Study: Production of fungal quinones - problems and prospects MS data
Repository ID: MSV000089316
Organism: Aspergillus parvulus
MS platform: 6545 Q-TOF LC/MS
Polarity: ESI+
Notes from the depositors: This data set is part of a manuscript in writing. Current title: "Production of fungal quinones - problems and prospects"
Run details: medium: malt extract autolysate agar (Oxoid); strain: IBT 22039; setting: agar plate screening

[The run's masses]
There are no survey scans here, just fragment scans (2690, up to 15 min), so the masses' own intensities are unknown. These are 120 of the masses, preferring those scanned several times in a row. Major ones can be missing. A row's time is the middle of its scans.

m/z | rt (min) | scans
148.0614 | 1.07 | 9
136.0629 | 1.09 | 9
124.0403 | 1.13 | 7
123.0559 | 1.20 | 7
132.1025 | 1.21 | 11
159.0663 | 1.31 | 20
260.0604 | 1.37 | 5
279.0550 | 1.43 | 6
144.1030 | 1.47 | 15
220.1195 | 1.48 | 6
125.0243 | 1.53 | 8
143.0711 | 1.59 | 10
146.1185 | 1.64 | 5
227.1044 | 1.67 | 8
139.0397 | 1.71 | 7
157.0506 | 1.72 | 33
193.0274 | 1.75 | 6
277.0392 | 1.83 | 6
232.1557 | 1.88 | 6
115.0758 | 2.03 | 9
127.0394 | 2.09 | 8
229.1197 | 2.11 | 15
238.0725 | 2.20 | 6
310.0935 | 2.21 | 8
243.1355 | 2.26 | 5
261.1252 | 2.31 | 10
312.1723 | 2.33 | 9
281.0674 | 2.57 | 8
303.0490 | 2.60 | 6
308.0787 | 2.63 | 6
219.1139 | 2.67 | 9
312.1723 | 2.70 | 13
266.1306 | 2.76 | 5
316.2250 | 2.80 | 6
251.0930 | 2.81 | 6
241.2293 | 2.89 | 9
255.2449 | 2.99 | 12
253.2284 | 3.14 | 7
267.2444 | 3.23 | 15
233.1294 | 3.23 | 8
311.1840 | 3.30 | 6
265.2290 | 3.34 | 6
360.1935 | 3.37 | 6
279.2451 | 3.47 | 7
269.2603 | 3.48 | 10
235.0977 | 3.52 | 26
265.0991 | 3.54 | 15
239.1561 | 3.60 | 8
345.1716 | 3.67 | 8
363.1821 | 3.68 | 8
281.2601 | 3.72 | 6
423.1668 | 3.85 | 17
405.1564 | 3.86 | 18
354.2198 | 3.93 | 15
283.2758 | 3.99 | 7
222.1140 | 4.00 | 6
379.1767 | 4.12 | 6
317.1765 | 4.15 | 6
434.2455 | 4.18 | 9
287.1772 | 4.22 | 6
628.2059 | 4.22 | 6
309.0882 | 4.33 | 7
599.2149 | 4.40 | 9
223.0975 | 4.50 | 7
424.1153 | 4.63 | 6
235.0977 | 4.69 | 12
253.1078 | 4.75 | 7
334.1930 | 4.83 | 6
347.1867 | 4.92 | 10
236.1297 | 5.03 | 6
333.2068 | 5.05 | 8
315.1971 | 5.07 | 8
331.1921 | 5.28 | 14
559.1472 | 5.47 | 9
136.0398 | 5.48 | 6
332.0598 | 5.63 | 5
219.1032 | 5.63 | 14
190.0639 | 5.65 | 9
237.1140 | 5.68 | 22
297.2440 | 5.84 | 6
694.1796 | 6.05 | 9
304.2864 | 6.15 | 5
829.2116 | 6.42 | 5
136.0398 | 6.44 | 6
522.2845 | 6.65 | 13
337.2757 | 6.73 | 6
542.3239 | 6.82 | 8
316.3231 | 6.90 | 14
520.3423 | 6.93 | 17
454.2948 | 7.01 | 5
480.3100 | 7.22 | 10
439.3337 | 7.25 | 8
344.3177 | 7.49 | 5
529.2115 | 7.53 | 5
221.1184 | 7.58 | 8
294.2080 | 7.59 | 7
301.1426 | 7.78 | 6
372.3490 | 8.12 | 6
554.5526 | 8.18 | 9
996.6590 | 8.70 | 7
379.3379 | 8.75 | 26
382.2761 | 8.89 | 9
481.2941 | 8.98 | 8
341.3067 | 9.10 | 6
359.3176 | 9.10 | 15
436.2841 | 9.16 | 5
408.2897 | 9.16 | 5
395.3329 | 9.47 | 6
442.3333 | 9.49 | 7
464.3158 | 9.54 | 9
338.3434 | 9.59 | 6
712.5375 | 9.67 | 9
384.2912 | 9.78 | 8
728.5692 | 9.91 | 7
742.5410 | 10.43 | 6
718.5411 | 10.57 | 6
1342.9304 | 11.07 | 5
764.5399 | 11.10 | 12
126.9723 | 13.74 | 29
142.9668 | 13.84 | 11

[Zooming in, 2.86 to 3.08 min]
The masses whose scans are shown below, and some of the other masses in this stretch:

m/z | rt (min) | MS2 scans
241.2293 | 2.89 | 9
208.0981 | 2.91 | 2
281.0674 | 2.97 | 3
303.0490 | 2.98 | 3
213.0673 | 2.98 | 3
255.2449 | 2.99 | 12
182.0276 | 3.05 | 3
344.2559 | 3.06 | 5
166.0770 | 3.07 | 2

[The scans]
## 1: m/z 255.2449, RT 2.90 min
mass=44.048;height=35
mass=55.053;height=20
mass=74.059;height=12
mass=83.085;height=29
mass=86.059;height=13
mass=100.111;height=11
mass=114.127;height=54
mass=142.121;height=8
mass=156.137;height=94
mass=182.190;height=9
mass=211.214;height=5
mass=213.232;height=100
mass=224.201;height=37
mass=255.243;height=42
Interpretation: Likely formula C15H30N2O ([M+H]+, ion C15H31N2O+).
Fragment ions: 44.048 C2H6N+; 55.053 C4H7+; 74.059 C3H8NO+; 83.085 C6H11+; 86.059 C4H8NO+; 100.111 C6H14N+; 114.127 C7H16N+; 142.121 C8H16NO+; 156.137 C9H18NO+; 182.190 C12H24N+; 211.214 C13H27N2+; 213.232 C13H29N2+; 224.201 C14H26NO+; 255.243 C15H31N2O+ (precursor)

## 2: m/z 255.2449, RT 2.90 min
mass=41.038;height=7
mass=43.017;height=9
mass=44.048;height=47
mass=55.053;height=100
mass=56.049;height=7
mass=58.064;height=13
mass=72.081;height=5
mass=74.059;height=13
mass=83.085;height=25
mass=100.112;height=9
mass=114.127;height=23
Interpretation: Likely formula C15H30N2O ([M+H]+, ion C15H31N2O+).
Fragment ions: 41.038 C3H5+; 43.017 C2H3O+; 44.048 C2H6N+; 55.053 C4H7+; 56.049 C3H6N+; 58.064 C3H8N+; 72.081 C4H10N+; 74.059 C3H8NO+; 83.085 C6H11+; 100.112 C6H14N+; 114.127 C7H16N+

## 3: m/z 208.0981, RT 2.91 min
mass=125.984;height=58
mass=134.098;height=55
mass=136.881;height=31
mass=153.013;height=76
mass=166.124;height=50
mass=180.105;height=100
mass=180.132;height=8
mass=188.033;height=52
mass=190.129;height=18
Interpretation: Best ion formula, uncertain: C11H14NO3+. Some main peaks are unassigned, so the spectrum may be mixed.

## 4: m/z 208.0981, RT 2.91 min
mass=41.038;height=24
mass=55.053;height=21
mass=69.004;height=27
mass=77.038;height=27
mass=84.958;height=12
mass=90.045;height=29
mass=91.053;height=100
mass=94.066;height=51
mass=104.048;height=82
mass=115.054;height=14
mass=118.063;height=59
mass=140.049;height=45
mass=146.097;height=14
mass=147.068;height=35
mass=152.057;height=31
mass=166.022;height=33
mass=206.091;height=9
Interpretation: Likely formula C11H13NO3 ([M+H]+, ion C11H14NO3+).
Fragment ions: 41.038 C3H5+; 55.053 C4H7+; 77.038 C6H5+; 90.045 C7H6+•; 91.053 C7H7+; 94.066 C6H8N+; 115.054 C9H7+; 140.049 C10H6N+; 147.068 C9H9NO+•

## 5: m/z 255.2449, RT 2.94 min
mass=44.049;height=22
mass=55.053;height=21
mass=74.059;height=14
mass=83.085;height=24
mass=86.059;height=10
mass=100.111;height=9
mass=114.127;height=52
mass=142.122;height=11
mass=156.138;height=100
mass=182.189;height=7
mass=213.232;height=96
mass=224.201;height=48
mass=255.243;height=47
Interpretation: Likely formula C15H30N2O ([M+H]+, ion C15H31N2O+).
Fragment ions: 44.049 C2H6N+; 55.053 C4H7+; 74.059 C3H8NO+; 83.085 C6H11+; 86.059 C4H8NO+; 100.111 C6H14N+; 114.127 C7H16N+; 142.122 C8H16NO+; 156.138 C9H18NO+; 182.189 C12H24N+; 213.232 C13H29N2+; 224.201 C14H26NO+; 255.243 C15H31N2O+ (precursor)

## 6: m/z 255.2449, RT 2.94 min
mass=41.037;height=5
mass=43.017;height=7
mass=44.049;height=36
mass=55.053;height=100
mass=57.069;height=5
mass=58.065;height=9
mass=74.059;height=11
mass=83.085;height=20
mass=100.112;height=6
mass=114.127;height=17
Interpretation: Likely formula C15H30N2O ([M+H]+, ion C15H31N2O+).
Fragment ions: 41.037 C3H5+; 43.017 C2H3O+; 44.049 C2H6N+; 55.053 C4H7+; 57.069 C4H9+; 58.065 C3H8N+; 74.059 C3H8NO+; 83.085 C6H11+; 100.112 C6H14N+; 114.127 C7H16N+

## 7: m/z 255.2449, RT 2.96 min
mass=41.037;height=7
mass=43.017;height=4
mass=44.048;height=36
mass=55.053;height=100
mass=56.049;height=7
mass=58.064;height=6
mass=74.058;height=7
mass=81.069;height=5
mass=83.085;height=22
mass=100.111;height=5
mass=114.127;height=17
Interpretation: Likely formula C15H30N2O ([M+H]+, ion C15H31N2O+).
Fragment ions: 43.017 C2H3O+; 44.048 C2H6N+; 55.053 C4H7+; 56.049 C3H6N+; 58.064 C3H8N+; 81.069 C6H9+; 83.085 C6H11+; 100.111 C6H14N+; 114.127 C7H16N+

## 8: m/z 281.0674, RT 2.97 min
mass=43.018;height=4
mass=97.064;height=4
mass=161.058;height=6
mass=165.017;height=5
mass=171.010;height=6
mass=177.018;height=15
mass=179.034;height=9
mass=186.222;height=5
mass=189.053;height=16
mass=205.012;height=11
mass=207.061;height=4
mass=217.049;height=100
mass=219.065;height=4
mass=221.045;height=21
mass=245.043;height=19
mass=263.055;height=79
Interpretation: Likely formula C13H12O7 ([M+H]+, ion C13H13O7+).
Fragment ions: 43.018 C2H3O+; 97.064 C6H9O+; 161.058 C10H9O2+; 165.017 C8H5O4+; 177.018 C9H5O4+; 189.053 C11H9O3+; 217.049 C12H9O4+; 245.043 C13H9O5+; 263.055 C13H11O6+

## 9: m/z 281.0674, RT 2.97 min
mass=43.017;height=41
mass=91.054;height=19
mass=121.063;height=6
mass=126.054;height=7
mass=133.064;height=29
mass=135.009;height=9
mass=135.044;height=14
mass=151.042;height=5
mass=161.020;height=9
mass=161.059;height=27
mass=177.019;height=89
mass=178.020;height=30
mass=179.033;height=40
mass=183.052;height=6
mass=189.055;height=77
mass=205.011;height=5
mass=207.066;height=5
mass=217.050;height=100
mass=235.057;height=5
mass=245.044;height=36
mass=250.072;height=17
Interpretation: Composition C13H13O7+; not identified further. This scan alone may not settle the call.

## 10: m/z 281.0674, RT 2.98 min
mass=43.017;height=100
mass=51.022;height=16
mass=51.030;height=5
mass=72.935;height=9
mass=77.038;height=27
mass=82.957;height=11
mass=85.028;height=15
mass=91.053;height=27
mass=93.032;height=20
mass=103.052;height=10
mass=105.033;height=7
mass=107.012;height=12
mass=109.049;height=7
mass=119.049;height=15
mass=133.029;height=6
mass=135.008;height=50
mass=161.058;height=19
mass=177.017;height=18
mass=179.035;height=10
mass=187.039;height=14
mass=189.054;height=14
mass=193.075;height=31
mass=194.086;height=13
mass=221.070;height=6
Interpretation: Best ion formula, uncertain: C13H13O7+.
Fragment ions: 43.017 C2H3O+; 51.022 C4H3+; 77.038 C6H5+; 85.028 C4H5O2+; 91.053 C7H7+; 105.033 C7H5O+; 119.049 C8H7O+; 161.058 C10H9O2+; 177.017 C9H5O4+; 189.054 C11H9O3+

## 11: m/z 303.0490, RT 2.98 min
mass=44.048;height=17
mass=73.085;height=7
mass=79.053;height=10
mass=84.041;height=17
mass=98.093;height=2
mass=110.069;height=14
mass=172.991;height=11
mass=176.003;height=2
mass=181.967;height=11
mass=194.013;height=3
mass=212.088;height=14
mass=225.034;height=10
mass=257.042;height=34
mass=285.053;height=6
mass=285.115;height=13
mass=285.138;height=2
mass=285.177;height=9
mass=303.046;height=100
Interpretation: Comes out with scan 8, and the two masses fit one molecule, C13H12O7, as [M+H]+ there and [M+Na]+ here. The ion is then C13H12NaO7+.

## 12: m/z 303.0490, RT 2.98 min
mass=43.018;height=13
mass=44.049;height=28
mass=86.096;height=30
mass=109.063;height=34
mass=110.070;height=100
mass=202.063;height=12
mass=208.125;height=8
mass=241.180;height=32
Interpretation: Appears at about the same time as scan 8, and together they fit one molecule, C13H12O7, as [M+H]+ there and [M+Na]+ here. Without that clue: Low-mass fragments fit 110.070 C5H8N3+, 86.096 C5H12N+, 44.049 C2H6N+, 43.018 C2H3O+.

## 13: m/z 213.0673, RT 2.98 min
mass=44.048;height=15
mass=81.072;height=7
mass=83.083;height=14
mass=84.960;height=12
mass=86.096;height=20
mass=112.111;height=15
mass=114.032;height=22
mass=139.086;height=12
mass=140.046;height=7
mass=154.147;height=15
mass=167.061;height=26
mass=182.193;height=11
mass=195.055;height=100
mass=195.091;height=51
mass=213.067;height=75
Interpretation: Losses from the precursor: H2O to 195.055. Low-mass fragments fit 139.086 C7H11N2O+, 86.096 C5H12N+, 44.048 C2H6N+.

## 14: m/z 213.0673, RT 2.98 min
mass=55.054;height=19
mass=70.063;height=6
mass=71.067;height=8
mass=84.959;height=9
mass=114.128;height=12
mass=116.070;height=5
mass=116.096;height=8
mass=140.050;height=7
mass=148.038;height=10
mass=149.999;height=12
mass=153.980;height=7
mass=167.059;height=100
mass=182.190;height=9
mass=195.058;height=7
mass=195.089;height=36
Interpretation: Likely formula C12H8N2O2 ([M+H]+, ion C12H9N2O2+).
Fragment ions: 148.038 C8H6NO2+; 167.059 C11H7N2+
Structure candidates for C12H8N2O2 [M+H]+, most likely first: 9H-pyrido[3,4-b]indole-3-carboxylic acid, O=C(O)c1cc2c(cn1)[nH]c1ccccc12, p=16%; 9H-beta-carboline-3-carboxylic acid, O=C(O)c1cc2c3ccccc3nc-2c[nH]1, p=5%; not listed, p=79%

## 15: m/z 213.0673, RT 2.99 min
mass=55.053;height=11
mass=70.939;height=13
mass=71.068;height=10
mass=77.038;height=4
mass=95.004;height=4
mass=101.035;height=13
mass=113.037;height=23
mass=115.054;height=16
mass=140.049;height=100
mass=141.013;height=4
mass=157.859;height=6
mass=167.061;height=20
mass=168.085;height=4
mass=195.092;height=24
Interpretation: Likely formula C12H8N2O2 ([M+H]+, ion C12H9N2O2+).
Fragment ions: 77.038 C6H5+; 115.054 C9H7+; 140.049 C10H6N+
Structure candidates for C12H8N2O2 [M+H]+, most likely first: 9H-pyrido[3,4-b]indole-3-carboxylic acid, O=C(O)c1cc2c(cn1)[nH]c1ccccc12, p=16%; 9H-beta-carboline-3-carboxylic acid, O=C(O)c1cc2c3ccccc3nc-2c[nH]1, p=6%; not listed, p=78%

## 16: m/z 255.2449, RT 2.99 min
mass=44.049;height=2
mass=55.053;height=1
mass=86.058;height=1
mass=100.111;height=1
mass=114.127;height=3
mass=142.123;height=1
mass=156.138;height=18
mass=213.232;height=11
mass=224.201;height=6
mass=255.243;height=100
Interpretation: Likely formula C15H30N2O ([M+H]+, ion C15H31N2O+).
Fragment ions: 44.049 C2H6N+; 55.053 C4H7+; 100.111 C6H14N+; 114.127 C7H16N+; 142.123 C8H16NO+; 156.138 C9H18NO+; 213.232 C13H29N2+; 224.201 C14H26NO+; 255.243 C15H31N2O+ (precursor)

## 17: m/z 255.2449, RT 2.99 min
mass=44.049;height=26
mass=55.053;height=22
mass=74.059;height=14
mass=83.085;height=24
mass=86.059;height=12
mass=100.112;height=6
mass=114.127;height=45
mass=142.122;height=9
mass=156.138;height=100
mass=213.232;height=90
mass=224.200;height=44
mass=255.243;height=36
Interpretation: Likely formula C15H30N2O ([M+H]+, ion C15H31N2O+).
Fragment ions: 44.049 C2H6N+; 55.053 C4H7+; 74.059 C3H8NO+; 83.085 C6H11+; 86.059 C4H8NO+; 100.112 C6H14N+; 114.127 C7H16N+; 142.122 C8H16NO+; 156.138 C9H18NO+; 213.232 C13H29N2+; 224.200 C14H26NO+; 255.243 C15H31N2O+ (precursor)

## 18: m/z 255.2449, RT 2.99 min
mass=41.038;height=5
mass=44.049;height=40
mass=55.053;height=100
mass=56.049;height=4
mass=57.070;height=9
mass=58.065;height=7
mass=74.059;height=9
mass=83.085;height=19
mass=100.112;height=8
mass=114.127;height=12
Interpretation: Likely formula C15H30N2O ([M+H]+, ion C15H31N2O+).
Fragment ions: 41.038 C3H5+; 44.049 C2H6N+; 55.053 C4H7+; 56.049 C3H6N+; 57.070 C4H9+; 58.065 C3H8N+; 74.059 C3H8NO+; 83.085 C6H11+; 100.112 C6H14N+; 114.127 C7H16N+

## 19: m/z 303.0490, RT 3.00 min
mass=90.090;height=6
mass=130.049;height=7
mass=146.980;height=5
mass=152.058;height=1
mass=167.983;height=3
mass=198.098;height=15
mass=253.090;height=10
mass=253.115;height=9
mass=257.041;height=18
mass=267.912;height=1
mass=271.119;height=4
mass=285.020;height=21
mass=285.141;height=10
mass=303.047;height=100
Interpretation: Appears at about the same time as scan 8, and the two masses fit one molecule, C13H12O7, as [M+H]+ there and [M+Na]+ here. So this ion is probably C13H12NaO7+.

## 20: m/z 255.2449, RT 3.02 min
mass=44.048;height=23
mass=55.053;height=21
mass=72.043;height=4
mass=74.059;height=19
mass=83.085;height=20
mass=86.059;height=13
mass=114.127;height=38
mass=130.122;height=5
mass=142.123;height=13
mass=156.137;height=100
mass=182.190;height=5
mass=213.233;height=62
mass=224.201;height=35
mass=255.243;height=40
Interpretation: Likely formula C15H30N2O ([M+H]+, ion C15H31N2O+).
Fragment ions: 44.048 C2H6N+; 55.053 C4H7+; 72.043 C3H6NO+; 74.059 C3H8NO+; 83.085 C6H11+; 86.059 C4H8NO+; 114.127 C7H16N+; 130.122 C7H16NO+; 142.123 C8H16NO+; 156.137 C9H18NO+; 182.190 C12H24N+; 224.201 C14H26NO+; 255.243 C15H31N2O+ (precursor)

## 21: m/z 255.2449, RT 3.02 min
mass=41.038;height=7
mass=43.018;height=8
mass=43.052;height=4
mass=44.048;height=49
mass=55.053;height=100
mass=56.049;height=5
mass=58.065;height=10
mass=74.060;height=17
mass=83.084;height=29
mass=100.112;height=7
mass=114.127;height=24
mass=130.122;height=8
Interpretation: Likely formula C15H30N2O ([M+H]+, ion C15H31N2O+).
Fragment ions: 41.038 C3H5+; 43.018 C2H3O+; 44.048 C2H6N+; 55.053 C4H7+; 56.049 C3H6N+; 58.065 C3H8N+; 74.060 C3H8NO+; 83.084 C6H11+; 100.112 C6H14N+; 114.127 C7H16N+; 130.122 C7H16NO+

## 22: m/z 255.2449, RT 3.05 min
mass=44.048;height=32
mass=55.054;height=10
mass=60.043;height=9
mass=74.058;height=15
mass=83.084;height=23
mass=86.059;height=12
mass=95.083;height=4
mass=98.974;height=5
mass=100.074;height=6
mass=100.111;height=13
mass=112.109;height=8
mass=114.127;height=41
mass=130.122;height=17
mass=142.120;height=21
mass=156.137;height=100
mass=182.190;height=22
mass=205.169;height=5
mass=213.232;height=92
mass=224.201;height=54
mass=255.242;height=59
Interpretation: Composition C15H31N2O+; not identified further.
Fragment ions: 44.048 C2H6N+; 55.054 C4H7+; 60.043 C2H6NO+; 74.058 C3H8NO+; 83.084 C6H11+; 86.059 C4H8NO+; 100.074 C5H10NO+; 100.111 C6H14N+; 114.127 C7H16N+; 130.122 C7H16NO+; 156.137 C9H18NO+; 213.232 C13H29N2+; 224.201 C14H26NO+; 255.242 C15H31N2O+ (precursor)

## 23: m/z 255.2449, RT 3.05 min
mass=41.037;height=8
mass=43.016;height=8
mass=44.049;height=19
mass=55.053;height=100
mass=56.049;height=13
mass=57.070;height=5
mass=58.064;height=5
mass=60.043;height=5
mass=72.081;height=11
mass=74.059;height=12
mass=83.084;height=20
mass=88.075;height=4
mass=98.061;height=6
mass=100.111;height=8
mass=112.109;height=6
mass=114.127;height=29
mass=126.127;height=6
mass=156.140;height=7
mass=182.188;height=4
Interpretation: Likely formula C15H30N2O ([M+H]+, ion C15H31N2O+).
Fragment ions: 41.037 C3H5+; 44.049 C2H6N+; 55.053 C4H7+; 56.049 C3H6N+; 57.070 C4H9+; 58.064 C3H8N+; 60.043 C2H6NO+; 72.081 C4H10N+; 74.059 C3H8NO+; 83.084 C6H11+; 88.075 C4H10NO+; 100.111 C6H14N+; 114.127 C7H16N+; 126.127 C8H16N+; 182.188 C12H24N+

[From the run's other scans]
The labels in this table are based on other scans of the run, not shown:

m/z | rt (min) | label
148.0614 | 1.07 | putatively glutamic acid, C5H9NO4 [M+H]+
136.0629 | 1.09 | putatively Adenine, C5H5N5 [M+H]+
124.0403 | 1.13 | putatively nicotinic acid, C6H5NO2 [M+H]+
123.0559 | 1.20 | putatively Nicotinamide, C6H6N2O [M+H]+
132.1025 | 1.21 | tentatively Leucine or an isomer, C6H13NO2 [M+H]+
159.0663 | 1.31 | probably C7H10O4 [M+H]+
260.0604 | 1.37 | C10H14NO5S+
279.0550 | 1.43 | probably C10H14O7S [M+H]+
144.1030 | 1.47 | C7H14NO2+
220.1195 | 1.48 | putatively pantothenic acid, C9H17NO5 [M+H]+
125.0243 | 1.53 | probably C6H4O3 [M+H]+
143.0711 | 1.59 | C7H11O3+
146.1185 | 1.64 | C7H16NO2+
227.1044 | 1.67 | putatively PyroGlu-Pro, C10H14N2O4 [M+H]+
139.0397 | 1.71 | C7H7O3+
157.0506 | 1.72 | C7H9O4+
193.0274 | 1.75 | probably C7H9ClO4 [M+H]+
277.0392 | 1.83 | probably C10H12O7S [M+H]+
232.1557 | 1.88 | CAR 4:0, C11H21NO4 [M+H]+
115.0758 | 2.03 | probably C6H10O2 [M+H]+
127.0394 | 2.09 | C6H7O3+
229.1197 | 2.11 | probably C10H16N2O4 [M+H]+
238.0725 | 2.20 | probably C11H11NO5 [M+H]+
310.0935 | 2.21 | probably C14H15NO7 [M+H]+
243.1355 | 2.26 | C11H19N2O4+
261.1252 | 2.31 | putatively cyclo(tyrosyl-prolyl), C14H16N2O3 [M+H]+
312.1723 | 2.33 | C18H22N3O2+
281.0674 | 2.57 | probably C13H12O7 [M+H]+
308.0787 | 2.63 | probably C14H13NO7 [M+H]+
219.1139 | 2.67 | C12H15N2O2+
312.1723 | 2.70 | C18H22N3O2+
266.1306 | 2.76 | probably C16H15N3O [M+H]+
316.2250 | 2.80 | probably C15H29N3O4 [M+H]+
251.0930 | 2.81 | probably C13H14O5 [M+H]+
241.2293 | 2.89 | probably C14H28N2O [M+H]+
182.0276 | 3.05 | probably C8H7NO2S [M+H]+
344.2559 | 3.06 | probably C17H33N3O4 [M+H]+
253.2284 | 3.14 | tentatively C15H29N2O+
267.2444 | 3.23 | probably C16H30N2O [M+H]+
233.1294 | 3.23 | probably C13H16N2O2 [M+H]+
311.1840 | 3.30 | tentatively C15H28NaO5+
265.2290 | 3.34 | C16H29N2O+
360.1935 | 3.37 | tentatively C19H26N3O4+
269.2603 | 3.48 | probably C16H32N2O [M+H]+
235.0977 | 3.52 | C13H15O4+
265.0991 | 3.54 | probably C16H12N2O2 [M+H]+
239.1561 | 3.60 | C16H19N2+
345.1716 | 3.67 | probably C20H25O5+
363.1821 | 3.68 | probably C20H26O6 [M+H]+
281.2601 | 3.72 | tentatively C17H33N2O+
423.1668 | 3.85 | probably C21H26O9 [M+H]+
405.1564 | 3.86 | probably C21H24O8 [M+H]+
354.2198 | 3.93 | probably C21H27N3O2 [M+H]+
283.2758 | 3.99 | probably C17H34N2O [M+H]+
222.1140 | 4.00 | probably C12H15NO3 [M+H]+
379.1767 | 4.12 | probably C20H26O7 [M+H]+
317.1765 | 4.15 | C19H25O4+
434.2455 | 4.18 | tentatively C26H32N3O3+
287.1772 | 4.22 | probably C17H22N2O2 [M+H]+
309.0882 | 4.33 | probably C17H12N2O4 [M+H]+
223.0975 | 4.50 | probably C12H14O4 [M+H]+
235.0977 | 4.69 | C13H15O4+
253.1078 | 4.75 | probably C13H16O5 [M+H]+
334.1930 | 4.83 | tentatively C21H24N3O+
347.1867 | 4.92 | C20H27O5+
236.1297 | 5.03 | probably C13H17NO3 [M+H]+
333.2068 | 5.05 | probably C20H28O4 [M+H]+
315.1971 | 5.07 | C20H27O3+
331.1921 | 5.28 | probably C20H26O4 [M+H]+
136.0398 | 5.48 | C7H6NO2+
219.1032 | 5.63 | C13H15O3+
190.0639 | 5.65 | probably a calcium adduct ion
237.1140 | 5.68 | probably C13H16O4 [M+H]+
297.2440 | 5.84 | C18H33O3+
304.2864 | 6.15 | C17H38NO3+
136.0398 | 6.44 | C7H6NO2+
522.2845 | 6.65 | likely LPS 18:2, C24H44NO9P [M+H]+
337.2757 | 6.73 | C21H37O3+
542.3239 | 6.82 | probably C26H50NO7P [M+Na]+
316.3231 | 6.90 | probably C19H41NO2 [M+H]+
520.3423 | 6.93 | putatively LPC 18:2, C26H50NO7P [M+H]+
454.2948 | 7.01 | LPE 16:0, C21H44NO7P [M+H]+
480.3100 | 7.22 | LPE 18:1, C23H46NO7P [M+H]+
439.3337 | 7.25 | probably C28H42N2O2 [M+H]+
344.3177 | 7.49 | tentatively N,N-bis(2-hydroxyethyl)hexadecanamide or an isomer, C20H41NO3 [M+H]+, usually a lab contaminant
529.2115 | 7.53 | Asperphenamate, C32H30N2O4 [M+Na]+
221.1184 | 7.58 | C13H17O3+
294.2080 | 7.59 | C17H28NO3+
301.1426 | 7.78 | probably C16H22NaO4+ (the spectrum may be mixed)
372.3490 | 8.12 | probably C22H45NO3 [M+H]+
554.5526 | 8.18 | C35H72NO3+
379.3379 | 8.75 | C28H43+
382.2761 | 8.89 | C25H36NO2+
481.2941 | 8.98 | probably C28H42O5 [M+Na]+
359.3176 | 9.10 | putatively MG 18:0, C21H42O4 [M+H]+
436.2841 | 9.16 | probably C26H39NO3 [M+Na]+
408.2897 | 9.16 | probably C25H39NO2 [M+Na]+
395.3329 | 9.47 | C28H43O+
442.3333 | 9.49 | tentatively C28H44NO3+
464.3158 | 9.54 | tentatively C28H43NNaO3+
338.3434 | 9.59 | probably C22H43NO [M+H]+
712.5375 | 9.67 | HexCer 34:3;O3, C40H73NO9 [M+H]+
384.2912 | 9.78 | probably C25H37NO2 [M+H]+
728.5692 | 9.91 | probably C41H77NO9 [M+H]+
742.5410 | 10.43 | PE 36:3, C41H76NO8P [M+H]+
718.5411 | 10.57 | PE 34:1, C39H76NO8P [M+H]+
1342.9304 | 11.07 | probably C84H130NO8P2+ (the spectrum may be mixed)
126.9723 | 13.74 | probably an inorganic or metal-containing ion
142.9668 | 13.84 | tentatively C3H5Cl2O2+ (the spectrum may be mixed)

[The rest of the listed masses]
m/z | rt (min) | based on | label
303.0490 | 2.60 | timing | probably [M+Na]+ of the molecule that gives 281.0674 (C13H12O7)
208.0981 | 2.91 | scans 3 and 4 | probably C11H13NO3 [M+H]+
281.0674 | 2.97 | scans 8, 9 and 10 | probably C13H12O7 [M+H]+
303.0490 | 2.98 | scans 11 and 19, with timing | probably [M+Na]+ of the molecule that gives 281.0674 (C13H12O7)
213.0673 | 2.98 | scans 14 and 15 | probably C12H8N2O2 [M+H]+
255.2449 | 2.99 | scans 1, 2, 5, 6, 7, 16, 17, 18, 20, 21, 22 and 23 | probably C15H30N2O [M+H]+
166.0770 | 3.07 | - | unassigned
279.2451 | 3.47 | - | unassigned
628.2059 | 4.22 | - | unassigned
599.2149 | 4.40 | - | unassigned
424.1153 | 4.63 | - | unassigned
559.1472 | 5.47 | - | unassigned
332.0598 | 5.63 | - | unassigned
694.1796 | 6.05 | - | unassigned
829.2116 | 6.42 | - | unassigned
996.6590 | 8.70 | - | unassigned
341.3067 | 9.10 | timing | probably [M+H-H2O]+ of the molecule that gives 359.3176 (putatively MG 18:0)
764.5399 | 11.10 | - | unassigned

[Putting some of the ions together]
- At 2.57 min, 2 masses probably come from one molecule, C13H12O7: 281.0674 [M+H]+ and 303.0490 [M+Na]+.
- At 2.97 min, 2 masses probably come from one molecule, C13H12O7: 281.0674 [M+H]+ and 303.0490 [M+Na]+.
- At 9.10 min, 2 masses probably come from one molecule, putatively MG 18:0 (C21H42O4): 359.3176 [M+H]+ and 341.3067 [M+H-H2O]+.